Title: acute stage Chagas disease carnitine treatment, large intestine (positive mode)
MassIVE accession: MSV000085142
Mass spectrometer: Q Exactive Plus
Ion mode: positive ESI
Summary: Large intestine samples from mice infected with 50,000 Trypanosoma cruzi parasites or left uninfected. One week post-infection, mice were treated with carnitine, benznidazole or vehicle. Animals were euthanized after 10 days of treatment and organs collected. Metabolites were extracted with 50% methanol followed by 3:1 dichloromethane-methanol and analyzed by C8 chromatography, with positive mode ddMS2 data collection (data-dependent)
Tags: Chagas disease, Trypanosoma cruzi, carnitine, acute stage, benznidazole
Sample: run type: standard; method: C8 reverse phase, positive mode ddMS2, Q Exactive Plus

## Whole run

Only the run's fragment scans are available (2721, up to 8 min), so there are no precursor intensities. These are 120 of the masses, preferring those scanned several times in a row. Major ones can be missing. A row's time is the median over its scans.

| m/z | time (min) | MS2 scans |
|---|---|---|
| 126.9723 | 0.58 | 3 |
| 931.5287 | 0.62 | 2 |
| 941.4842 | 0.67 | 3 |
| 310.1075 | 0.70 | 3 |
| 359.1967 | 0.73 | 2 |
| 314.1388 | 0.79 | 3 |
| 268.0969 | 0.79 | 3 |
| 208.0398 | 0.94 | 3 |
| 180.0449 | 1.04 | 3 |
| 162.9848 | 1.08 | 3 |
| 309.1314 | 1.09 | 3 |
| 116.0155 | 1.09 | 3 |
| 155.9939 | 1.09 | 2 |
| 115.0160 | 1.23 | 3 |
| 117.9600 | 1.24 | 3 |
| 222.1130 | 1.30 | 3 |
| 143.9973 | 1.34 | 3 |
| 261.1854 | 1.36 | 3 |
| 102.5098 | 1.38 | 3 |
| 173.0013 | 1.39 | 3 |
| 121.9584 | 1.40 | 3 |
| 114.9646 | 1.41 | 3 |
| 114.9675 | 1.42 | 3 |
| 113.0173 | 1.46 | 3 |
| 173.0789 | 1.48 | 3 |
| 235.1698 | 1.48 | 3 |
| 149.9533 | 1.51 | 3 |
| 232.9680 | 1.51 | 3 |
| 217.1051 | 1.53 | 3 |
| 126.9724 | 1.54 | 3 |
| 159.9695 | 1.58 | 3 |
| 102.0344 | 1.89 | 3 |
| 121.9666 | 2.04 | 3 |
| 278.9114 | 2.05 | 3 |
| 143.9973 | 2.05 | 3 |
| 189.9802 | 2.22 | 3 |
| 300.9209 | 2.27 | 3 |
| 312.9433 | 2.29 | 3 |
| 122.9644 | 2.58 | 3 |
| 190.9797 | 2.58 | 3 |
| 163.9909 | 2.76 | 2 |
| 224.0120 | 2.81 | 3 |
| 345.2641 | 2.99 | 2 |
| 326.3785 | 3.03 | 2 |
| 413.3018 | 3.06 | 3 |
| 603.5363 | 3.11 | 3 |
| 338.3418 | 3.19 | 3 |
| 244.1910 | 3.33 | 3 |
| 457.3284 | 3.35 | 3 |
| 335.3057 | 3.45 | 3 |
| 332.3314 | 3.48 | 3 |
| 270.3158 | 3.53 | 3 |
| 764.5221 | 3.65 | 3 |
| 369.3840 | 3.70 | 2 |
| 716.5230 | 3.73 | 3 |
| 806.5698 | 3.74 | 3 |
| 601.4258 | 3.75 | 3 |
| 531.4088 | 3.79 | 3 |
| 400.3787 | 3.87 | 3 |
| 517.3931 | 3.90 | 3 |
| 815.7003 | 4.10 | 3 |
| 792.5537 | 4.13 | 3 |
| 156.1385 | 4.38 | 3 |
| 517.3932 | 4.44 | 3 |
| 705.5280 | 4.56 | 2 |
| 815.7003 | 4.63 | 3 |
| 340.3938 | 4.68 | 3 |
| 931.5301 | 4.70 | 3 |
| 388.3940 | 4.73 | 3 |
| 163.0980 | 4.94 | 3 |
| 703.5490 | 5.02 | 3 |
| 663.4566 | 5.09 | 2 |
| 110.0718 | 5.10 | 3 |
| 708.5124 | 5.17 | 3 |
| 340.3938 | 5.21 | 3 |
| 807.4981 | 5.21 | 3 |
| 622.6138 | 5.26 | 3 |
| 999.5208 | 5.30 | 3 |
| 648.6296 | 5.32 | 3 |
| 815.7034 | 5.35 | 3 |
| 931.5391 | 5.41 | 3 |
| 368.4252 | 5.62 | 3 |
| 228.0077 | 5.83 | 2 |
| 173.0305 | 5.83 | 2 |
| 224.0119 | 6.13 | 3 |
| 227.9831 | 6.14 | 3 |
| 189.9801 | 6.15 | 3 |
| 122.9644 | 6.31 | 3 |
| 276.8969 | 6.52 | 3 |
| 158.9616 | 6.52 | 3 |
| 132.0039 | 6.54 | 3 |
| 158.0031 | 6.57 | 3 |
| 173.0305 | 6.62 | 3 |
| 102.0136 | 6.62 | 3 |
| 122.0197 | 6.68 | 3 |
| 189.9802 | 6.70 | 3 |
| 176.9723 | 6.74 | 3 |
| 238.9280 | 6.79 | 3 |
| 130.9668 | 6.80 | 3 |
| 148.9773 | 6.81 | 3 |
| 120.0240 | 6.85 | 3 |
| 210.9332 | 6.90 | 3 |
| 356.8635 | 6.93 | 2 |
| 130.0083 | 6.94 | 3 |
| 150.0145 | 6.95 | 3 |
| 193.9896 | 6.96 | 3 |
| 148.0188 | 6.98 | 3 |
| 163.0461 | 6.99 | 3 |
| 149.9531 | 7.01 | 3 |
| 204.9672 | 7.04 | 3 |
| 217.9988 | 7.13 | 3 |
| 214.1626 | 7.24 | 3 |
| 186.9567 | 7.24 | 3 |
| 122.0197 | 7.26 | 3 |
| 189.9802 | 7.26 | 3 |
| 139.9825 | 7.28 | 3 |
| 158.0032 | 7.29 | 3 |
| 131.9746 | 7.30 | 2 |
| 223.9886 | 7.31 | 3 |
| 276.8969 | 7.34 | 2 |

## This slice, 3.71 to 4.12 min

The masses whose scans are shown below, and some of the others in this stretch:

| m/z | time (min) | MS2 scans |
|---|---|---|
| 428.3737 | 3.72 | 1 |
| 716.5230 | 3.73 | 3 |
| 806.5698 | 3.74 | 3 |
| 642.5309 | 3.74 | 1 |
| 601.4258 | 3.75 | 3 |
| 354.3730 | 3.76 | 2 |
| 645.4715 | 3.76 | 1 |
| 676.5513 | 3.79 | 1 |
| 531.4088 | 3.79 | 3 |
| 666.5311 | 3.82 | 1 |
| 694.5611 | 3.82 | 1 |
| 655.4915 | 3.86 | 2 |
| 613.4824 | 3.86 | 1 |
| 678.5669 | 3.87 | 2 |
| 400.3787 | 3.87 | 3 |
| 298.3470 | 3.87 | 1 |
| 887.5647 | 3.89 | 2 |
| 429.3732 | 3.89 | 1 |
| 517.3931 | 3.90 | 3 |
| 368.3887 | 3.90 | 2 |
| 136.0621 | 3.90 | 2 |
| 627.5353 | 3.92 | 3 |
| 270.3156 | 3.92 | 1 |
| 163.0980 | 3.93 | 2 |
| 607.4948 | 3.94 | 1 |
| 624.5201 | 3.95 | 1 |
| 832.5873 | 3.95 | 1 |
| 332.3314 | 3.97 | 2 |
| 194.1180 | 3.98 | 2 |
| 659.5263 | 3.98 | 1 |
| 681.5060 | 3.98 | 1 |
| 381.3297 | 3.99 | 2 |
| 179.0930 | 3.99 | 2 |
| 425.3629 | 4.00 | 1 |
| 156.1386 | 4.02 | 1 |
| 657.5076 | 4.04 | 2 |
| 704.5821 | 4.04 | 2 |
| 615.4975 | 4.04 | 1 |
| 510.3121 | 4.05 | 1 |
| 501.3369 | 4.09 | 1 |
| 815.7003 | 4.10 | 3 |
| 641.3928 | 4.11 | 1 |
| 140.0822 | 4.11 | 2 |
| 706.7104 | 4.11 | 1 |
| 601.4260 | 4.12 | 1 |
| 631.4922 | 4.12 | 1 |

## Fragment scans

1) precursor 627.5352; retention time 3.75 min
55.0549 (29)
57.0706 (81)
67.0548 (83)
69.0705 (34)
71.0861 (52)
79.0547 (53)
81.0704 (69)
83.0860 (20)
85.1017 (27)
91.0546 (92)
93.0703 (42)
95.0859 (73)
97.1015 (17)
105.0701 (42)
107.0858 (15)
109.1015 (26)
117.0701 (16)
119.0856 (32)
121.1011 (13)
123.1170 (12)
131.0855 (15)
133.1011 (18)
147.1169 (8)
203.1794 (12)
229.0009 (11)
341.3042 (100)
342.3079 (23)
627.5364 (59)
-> Tentative composition C41H71O4+.
Assigned peaks:
  627.5364 = C41H71O4+ (precursor)
  203.1794 = C15H23+
  147.1169 = C11H15+
  133.1011 = C10H13+
  131.0855 = C10H11+
  123.1170 = C9H15+
  121.1011 = C9H13+
  119.0856 = C9H11+
  117.0701 = C9H9+
  109.1015 = C8H13+
  107.0858 = C8H11+
  105.0701 = C8H9+
  97.1015 = C7H13+
  95.0859 = C7H11+
  93.0703 = C7H9+
  91.0546 = C7H7+
  85.1017 = C6H13+
  83.0860 = C6H11+
  81.0704 = C6H9+
  79.0547 = C6H7+
  71.0861 = C5H11+
  69.0705 = C5H9+
  67.0548 = C5H7+
  57.0706 = C4H9+
  55.0549 = C4H7+

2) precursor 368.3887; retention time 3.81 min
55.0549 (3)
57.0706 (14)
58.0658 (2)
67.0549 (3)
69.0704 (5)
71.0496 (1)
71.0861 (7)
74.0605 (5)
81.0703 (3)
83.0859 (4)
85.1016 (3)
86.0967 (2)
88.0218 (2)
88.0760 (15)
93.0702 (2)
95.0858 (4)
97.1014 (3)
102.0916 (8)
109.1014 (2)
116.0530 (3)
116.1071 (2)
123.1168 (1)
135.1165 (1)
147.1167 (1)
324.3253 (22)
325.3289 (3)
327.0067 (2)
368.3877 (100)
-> Composition C24H50NO+; not identified further. Likely class: Fatty Acyls.
Assigned peaks:
  368.3877 = C24H50NO+ (precursor)
  135.1165 = C10H15+
  123.1168 = C9H15+
  116.1071 = C6H14NO+
  109.1014 = C8H13+
  102.0916 = C5H12NO+
  97.1014 = C7H13+
  95.0858 = C7H11+
  93.0702 = C7H9+
  88.0760 = C4H10NO+
  86.0967 = C5H12N+
  85.1016 = C6H13+
  83.0859 = C6H11+
  81.0703 = C6H9+
  74.0605 = C3H8NO+
  71.0861 = C5H11+
  71.0496 = C4H7O+
  69.0704 = C5H9+
  67.0549 = C5H7+
  58.0658 = C3H8N+
  57.0706 = C4H9+
  55.0549 = C4H7+

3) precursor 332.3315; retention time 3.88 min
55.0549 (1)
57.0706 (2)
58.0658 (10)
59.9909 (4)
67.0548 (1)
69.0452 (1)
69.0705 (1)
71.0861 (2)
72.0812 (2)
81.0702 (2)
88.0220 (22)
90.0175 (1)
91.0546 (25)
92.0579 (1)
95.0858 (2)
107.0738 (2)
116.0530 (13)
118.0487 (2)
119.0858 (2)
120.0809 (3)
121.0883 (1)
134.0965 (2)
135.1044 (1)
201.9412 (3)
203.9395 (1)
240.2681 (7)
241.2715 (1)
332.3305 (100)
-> [M]+ of C23H42N; probably Benzyl-dimethyl-tetradecylammonium, CCCCCCCCCCCCCC[N+](C)(C)Cc1ccccc1 or a near isomer.

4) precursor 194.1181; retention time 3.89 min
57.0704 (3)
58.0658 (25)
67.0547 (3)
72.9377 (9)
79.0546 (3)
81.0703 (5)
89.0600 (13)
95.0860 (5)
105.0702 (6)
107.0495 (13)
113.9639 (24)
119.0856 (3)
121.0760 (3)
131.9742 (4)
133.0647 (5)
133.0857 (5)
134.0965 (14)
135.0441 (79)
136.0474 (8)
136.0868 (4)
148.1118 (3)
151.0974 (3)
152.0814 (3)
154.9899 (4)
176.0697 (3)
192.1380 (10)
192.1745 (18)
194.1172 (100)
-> Ion C11H16NO2+, likely [M+H]+ of C11H15NO2; structure open.
Assigned peaks:
  194.1172 = C11H16NO2+ (precursor)
  135.0441 = C8H7O2+ loss of C3H9N
  134.0965 = C9H12N+ loss of C2H4O2
  133.0647 = C9H9O+ loss of C2H7NO
  119.0856 = C9H11+ loss of C2H5NO2
  107.0495 = C7H7O+ loss of C4H9NO
  105.0702 = C8H9+ loss of C3H7NO2
  95.0860 = C7H11+ loss of C4H5NO2
  81.0703 = C6H9+
  79.0546 = C6H7+
  67.0547 = C5H7+
  58.0658 = C3H8N+

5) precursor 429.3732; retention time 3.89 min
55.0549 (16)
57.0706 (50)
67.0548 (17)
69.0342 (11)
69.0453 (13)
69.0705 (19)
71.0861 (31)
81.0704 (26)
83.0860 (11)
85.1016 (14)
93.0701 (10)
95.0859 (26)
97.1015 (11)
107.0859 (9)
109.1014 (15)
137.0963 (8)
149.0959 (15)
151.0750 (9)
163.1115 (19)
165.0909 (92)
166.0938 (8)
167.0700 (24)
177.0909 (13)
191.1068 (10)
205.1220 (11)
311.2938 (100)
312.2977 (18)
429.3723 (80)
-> Tentative composition C29H49O2+.
Assigned peaks:
  429.3723 = C29H49O2+ (precursor)
  205.1220 = C13H17O2+
  191.1068 = C12H15O2+
  177.0909 = C11H13O2+
  165.0909 = C10H13O2+
  163.1115 = C11H15O+
  151.0750 = C9H11O2+
  149.0959 = C10H13O+
  137.0963 = C9H13O+
  109.1014 = C8H13+
  107.0859 = C8H11+
  97.1015 = C7H13+
  95.0859 = C7H11+
  93.0701 = C7H9+
  85.1016 = C6H13+
  83.0860 = C6H11+
  81.0704 = C6H9+
  71.0861 = C5H11+
  69.0705 = C5H9+
  69.0342 = C4H5O+
  67.0548 = C5H7+
  57.0706 = C4H9+
  55.0549 = C4H7+
Ranked candidates:
  Cc1c(C)c2c(c(C)c1O)C=CC(C)(CCCC(C)CCCC(C)CCCC(C)C)O2 as [M+H]+: 0.10
  Tocopherylquinone, CC1=C(C)C(=O)C(CCC(C)(O)CCCC(C)CCCC(C)CCCC(C)C)=C(C)C1=O as [M+H-H2O]+: 0.05
  Cc1c(C)c2c(c(C)c1O)CCC(C)(CCCC(C)CCCC(C)CCCC(C)(C)O)O2 as [M+H-H2O]+: 0.04
  not listed: 0.81

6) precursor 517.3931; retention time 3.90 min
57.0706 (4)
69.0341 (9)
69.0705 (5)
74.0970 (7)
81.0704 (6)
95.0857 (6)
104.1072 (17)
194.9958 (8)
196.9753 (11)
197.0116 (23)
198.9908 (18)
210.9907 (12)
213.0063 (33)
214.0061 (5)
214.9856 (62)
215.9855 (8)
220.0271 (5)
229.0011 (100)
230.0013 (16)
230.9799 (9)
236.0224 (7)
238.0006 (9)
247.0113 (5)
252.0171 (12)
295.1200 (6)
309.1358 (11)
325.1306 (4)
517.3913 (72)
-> Low-mass fragments fit 104.1072 C5H14NO+, 95.0857 C7H11+, 81.0704 C6H9+, 74.0970 C4H12N+, 69.0341 C4H5O+. No confident formula. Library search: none.

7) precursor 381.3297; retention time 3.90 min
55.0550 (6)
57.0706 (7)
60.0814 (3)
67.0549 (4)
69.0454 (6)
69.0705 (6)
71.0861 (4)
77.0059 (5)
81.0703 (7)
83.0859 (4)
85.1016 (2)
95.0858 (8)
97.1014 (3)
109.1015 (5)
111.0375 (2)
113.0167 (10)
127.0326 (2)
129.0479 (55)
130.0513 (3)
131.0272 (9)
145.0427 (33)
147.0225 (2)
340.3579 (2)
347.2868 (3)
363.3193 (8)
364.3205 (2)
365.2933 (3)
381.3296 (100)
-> Neutral losses: H2O to 363.3193. Low-mass fragments fit 109.1015 C8H13+, 97.1014 C7H13+, 95.0858 C7H11+, 83.0859 C6H11+, 81.0703 C6H9+, 71.0861 C5H11+, 69.0705 C5H9+, 69.0454 C3H5N2+, 67.0549 C5H7+, 60.0814 C3H10N+, 57.0706 C4H9+, 55.0550 C4H7+. No confident formula. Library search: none.

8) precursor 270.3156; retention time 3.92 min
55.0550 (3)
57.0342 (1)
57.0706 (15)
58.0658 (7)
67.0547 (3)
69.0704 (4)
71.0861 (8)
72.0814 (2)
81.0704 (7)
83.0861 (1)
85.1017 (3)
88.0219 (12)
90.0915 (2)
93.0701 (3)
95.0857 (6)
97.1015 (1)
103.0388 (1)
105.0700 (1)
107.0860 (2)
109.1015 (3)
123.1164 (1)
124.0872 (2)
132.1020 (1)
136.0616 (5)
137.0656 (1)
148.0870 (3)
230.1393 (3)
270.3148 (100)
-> Composition C18H40N+; not identified further.

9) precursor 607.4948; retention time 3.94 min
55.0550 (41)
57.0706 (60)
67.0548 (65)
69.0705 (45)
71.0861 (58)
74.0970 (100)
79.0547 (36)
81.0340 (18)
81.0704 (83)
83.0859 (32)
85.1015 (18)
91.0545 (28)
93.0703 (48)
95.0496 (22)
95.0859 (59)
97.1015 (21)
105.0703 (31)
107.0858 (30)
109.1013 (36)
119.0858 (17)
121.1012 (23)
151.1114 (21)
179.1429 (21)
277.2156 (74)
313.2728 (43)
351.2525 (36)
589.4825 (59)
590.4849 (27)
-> Composition C37H67O6+; not identified further. Likely class: Glycerolipids.
Assigned peaks:
  589.4825 = C37H65O5+ loss of H2O
  351.2525 = C21H35O4+
  277.2156 = C18H29O2+
  179.1429 = C12H19O+
  151.1114 = C10H15O+
  121.1012 = C9H13+
  119.0858 = C9H11+
  109.1013 = C8H13+
  107.0858 = C8H11+
  105.0703 = C8H9+
  97.1015 = C7H13+
  95.0859 = C7H11+
  95.0496 = C6H7O+
  93.0703 = C7H9+
  91.0545 = C7H7+
  85.1015 = C6H13+
  83.0859 = C6H11+
  81.0704 = C6H9+
  81.0340 = C5H5O+
  79.0547 = C6H7+
  71.0861 = C5H11+
  69.0705 = C5H9+
  67.0548 = C5H7+
  57.0706 = C4H9+
  55.0550 = C4H7+

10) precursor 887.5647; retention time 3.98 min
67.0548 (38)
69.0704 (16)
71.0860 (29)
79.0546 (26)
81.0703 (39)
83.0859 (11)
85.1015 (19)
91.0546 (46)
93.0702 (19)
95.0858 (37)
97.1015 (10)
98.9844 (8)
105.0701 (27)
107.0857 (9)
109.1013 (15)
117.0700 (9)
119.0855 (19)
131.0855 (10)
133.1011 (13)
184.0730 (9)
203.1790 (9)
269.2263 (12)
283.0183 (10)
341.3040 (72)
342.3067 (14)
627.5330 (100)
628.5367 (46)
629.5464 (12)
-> Tentative composition C47H84O13P+.
Assigned peaks:
  269.2263 = C20H29+
  203.1790 = C15H23+
  133.1011 = C10H13+
  131.0855 = C10H11+
  119.0855 = C9H11+
  117.0700 = C9H9+
  109.1013 = C8H13+
  107.0857 = C8H11+
  105.0701 = C8H9+
  98.9844 = H4O4P+
  97.1015 = C7H13+
  95.0858 = C7H11+
  93.0702 = C7H9+
  91.0546 = C7H7+
  85.1015 = C6H13+
  83.0859 = C6H11+
  81.0703 = C6H9+
  79.0546 = C6H7+
  71.0860 = C5H11+
  69.0704 = C5H9+
  67.0548 = C5H7+

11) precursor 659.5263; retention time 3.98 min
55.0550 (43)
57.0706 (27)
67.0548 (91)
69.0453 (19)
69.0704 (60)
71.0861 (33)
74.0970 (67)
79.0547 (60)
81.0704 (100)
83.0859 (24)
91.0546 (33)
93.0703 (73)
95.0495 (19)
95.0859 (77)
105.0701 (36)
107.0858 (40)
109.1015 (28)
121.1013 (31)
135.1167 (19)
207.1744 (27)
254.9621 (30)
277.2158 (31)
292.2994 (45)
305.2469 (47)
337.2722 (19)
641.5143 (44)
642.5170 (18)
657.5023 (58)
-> Tentative composition C41H71O6+.
Assigned peaks:
  641.5143 = C41H69O5+ loss of H2O
  305.2469 = C20H33O2+
  277.2158 = C18H29O2+
  207.1744 = C14H23O+
  135.1167 = C10H15+
  121.1013 = C9H13+
  109.1015 = C8H13+
  107.0858 = C8H11+
  105.0701 = C8H9+
  95.0859 = C7H11+
  95.0495 = C6H7O+
  93.0703 = C7H9+
  91.0546 = C7H7+
  83.0859 = C6H11+
  81.0704 = C6H9+
  79.0547 = C6H7+
  71.0861 = C5H11+
  69.0704 = C5H9+
  67.0548 = C5H7+
  57.0706 = C4H9+
  55.0550 = C4H7+

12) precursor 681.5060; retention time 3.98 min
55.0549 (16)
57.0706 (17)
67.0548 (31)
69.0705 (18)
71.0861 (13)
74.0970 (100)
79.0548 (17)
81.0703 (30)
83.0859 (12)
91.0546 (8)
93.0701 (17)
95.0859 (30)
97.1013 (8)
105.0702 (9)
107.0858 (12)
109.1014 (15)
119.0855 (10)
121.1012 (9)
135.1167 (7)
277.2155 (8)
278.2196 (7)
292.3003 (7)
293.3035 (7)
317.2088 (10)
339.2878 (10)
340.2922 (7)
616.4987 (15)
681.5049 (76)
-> Low-mass fragments fit 135.1167 C10H15+, 121.1012 C9H13+, 119.0855 C9H11+, 109.1014 C8H13+, 107.0858 C8H11+, 105.0702 C8H9+, 97.1013 C7H13+, 95.0859 C7H11+, 93.0701 C7H9+, 91.0546 C7H7+, 83.0859 C6H11+, 81.0703 C6H9+, 79.0548 C6H7+, 74.0970 C4H12N+, 71.0861 C5H11+, 69.0705 C5H9+, 67.0548 C5H7+, 57.0706 C4H9+, 55.0549 C4H7+. No confident formula. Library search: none.

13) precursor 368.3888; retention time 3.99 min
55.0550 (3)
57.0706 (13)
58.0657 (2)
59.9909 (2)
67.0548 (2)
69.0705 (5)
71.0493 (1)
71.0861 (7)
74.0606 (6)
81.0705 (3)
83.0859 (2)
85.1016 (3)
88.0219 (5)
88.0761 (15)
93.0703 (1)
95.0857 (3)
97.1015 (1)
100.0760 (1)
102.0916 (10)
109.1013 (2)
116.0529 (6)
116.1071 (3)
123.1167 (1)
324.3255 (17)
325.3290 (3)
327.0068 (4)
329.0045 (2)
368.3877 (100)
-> [M+H]+ of C24H49NO; a weak lead is tetracosanamide, CCCCCCCCCCCCCCCCCCCCCCCC(N)=O or something close to it. Likely class: Fatty Acyls.
Assigned peaks:
  368.3877 = C24H50NO+ (precursor)
  324.3255 = C21H42NO+ loss of C3H8
  123.1167 = C9H15+
  116.1071 = C6H14NO+
  109.1013 = C8H13+
  102.0916 = C5H12NO+
  100.0760 = C5H10NO+
  97.1015 = C7H13+
  95.0857 = C7H11+
  93.0703 = C7H9+
  88.0761 = C4H10NO+
  85.1016 = C6H13+
  83.0859 = C6H11+
  81.0705 = C6H9+
  74.0606 = C3H8NO+
  71.0861 = C5H11+
  71.0493 = C4H7O+
  69.0705 = C5H9+
  67.0548 = C5H7+
  58.0657 = C3H8N+
  57.0706 = C4H9+
  55.0550 = C4H7+
Ranked candidates for C24H49NO [M+H]+:
  tetracosanamide, CCCCCCCCCCCCCCCCCCCCCCCC(N)=O: 0.38
  not listed: 0.62

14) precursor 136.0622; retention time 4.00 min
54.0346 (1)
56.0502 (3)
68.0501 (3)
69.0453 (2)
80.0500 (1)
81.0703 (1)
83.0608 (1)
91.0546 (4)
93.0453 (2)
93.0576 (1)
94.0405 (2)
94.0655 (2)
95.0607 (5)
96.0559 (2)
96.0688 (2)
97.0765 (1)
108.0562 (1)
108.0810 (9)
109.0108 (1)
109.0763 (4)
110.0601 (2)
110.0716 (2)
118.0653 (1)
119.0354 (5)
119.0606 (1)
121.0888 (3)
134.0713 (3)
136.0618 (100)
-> Composition C5H6N5+; not identified further.

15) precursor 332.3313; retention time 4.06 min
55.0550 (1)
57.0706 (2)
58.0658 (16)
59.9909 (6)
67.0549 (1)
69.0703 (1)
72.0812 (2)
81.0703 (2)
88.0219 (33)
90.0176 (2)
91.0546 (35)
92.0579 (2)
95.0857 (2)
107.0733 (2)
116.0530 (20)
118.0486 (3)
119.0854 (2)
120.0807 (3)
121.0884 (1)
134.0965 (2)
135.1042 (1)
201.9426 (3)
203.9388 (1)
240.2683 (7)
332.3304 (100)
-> [M]+ of C23H42N; probably Benzyl-dimethyl-tetradecylammonium, CCCCCCCCCCCCCC[N+](C)(C)Cc1ccccc1 or a near isomer.

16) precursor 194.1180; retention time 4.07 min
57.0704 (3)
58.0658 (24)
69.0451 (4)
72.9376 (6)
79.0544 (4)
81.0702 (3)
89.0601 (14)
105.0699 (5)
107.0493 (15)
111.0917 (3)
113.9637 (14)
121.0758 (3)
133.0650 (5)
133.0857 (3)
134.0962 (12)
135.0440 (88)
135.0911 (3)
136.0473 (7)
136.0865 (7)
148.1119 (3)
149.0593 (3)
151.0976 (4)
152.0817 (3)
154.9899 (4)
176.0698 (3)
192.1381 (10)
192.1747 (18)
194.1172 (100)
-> Ion C11H16NO2+, likely [M+H]+ of C11H15NO2; structure open.
Assigned peaks:
  194.1172 = C11H16NO2+ (precursor)
  135.0440 = C8H7O2+ loss of C3H9N
  134.0962 = C9H12N+ loss of C2H4O2
  133.0650 = C9H9O+ loss of C2H7NO
  107.0493 = C7H7O+ loss of C4H9NO
  105.0699 = C8H9+ loss of C3H7NO2
  79.0544 = C6H7+
  58.0658 = C3H8N+

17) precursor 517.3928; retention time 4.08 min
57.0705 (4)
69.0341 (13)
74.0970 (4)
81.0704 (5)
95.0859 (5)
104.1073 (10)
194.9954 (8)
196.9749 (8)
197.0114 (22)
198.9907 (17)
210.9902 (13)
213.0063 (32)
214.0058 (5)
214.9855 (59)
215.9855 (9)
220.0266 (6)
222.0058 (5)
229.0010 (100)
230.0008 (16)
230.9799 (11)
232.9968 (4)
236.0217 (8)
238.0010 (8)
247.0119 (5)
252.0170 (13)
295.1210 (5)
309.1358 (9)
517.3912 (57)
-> Low-mass fragments fit 104.1073 C5H14NO+, 81.0704 C6H9+, 69.0341 C4H5O+. No confident formula. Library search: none.

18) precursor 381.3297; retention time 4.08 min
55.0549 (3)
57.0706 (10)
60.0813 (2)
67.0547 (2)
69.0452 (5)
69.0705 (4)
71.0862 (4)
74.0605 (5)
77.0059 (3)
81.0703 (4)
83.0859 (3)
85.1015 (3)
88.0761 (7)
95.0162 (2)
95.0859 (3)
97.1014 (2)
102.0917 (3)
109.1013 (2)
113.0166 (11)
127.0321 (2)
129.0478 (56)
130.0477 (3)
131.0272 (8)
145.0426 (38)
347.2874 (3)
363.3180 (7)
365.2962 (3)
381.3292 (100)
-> Low-mass fragments fit 102.0917 C5H12NO+, 95.0859 C7H11+, 88.0761 C4H10NO+, 81.0703 C6H9+, 74.0605 C3H8NO+, 71.0862 C5H11+, 69.0705 C5H9+, 69.0452 C3H5N2+, 57.0706 C4H9+, 55.0549 C4H7+. No confident formula. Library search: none.

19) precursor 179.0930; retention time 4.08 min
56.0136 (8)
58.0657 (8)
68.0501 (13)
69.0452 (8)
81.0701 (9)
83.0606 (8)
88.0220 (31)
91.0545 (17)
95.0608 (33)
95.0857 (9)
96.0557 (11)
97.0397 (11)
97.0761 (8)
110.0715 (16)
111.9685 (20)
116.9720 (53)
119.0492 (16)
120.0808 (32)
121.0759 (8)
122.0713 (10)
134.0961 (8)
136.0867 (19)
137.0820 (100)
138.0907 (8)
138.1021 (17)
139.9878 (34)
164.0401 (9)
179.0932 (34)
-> Tentative composition C8H11N4O+. A better scan would help confirm this.
Assigned peaks:
  179.0932 = C8H11N4O+ (precursor)
  137.0820 = C6H9N4+ loss of C2H2O
  136.0867 = C7H10N3+ loss of HNCO
  122.0713 = C6H8N3+ loss of C2H3NO
  121.0759 = C7H9N2+ loss of CH2N2O
  110.0715 = C5H8N3+ loss of C3H3NO
  97.0761 = C5H9N2+ loss of C3H2N2O
  97.0397 = C4H5N2O+ loss of C4H6N2
  96.0557 = C4H6N3+ loss of C4H5NO
  95.0608 = C5H7N2+ loss of C3H4N2O
  83.0606 = C4H7N2+ loss of C4H4N2O
  81.0701 = C6H9+ loss of C2H2N4O
  69.0452 = C3H5N2+
  68.0501 = C4H6N+
  58.0657 = C3H8N+
  56.0136 = C2H2NO+

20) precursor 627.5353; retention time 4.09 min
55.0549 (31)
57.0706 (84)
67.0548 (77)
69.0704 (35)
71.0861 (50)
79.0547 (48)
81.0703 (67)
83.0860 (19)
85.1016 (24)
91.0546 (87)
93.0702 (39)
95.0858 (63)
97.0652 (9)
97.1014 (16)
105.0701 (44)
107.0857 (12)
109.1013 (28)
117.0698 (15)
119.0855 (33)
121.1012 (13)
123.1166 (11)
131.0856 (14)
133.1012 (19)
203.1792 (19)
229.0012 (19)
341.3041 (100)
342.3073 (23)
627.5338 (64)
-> Tentative composition C41H71O4+.
Assigned peaks:
  627.5338 = C41H71O4+ (precursor)
  203.1792 = C15H23+
  133.1012 = C10H13+
  131.0856 = C10H11+
  123.1166 = C9H15+
  121.1012 = C9H13+
  119.0855 = C9H11+
  117.0698 = C9H9+
  109.1013 = C8H13+
  107.0857 = C8H11+
  105.0701 = C8H9+
  97.1014 = C7H13+
  97.0652 = C6H9O+
  95.0858 = C7H11+
  93.0702 = C7H9+
  91.0546 = C7H7+
  85.1016 = C6H13+
  83.0860 = C6H11+
  81.0703 = C6H9+
  79.0547 = C6H7+
  71.0861 = C5H11+
  69.0704 = C5H9+
  67.0548 = C5H7+
  57.0706 = C4H9+
  55.0549 = C4H7+

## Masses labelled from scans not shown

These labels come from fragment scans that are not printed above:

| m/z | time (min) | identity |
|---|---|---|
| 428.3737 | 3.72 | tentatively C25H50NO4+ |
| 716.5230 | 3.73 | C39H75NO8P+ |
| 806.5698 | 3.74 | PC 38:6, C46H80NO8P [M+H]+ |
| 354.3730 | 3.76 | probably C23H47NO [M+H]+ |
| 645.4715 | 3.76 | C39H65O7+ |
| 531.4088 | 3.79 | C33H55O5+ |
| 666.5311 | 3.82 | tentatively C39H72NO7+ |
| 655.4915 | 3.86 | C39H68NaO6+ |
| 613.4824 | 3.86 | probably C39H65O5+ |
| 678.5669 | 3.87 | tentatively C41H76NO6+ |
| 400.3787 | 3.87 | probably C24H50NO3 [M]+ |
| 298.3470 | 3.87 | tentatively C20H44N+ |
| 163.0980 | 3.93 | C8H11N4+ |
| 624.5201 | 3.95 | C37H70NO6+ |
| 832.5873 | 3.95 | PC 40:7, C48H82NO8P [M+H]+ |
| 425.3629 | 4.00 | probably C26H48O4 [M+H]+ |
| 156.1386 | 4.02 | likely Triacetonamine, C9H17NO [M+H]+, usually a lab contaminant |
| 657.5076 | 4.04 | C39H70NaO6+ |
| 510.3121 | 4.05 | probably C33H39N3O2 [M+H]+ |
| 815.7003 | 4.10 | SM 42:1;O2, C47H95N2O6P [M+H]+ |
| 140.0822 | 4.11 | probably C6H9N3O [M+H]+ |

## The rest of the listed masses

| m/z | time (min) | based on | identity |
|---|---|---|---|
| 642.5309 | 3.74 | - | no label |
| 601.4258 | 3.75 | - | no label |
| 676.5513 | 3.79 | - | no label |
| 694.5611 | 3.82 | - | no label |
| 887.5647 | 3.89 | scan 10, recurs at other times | tentatively C47H84O13P+ (perhaps background, or a peak's tail) |
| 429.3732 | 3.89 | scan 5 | tentatively C29H49O2+ |
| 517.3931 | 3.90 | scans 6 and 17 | no label |
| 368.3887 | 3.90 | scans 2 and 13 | tentatively tetracosanamide or an isomer, C24H49NO [M+H]+, usually a lab contaminant |
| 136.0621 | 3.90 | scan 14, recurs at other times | probably C5H6N5+ (perhaps background, or a peak's tail) |
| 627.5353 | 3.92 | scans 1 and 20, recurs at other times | tentatively C41H71O4+ (perhaps background, or a peak's tail) |
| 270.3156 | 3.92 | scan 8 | probably C18H40N+ |
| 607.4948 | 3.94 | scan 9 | C37H67O6+ |
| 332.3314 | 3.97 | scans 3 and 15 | likely Benzyl-dimethyl-tetradecylammonium or an isomer, C23H42N [M]+, usually a lab contaminant |
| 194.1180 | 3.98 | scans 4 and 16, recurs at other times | probably C11H15NO2 [M+H]+ (perhaps background, or a peak's tail) |
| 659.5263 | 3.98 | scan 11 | tentatively C41H71O6+ |
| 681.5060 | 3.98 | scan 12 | no label |
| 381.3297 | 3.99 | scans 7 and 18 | no label |
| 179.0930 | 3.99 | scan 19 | tentatively C8H11N4O+ |
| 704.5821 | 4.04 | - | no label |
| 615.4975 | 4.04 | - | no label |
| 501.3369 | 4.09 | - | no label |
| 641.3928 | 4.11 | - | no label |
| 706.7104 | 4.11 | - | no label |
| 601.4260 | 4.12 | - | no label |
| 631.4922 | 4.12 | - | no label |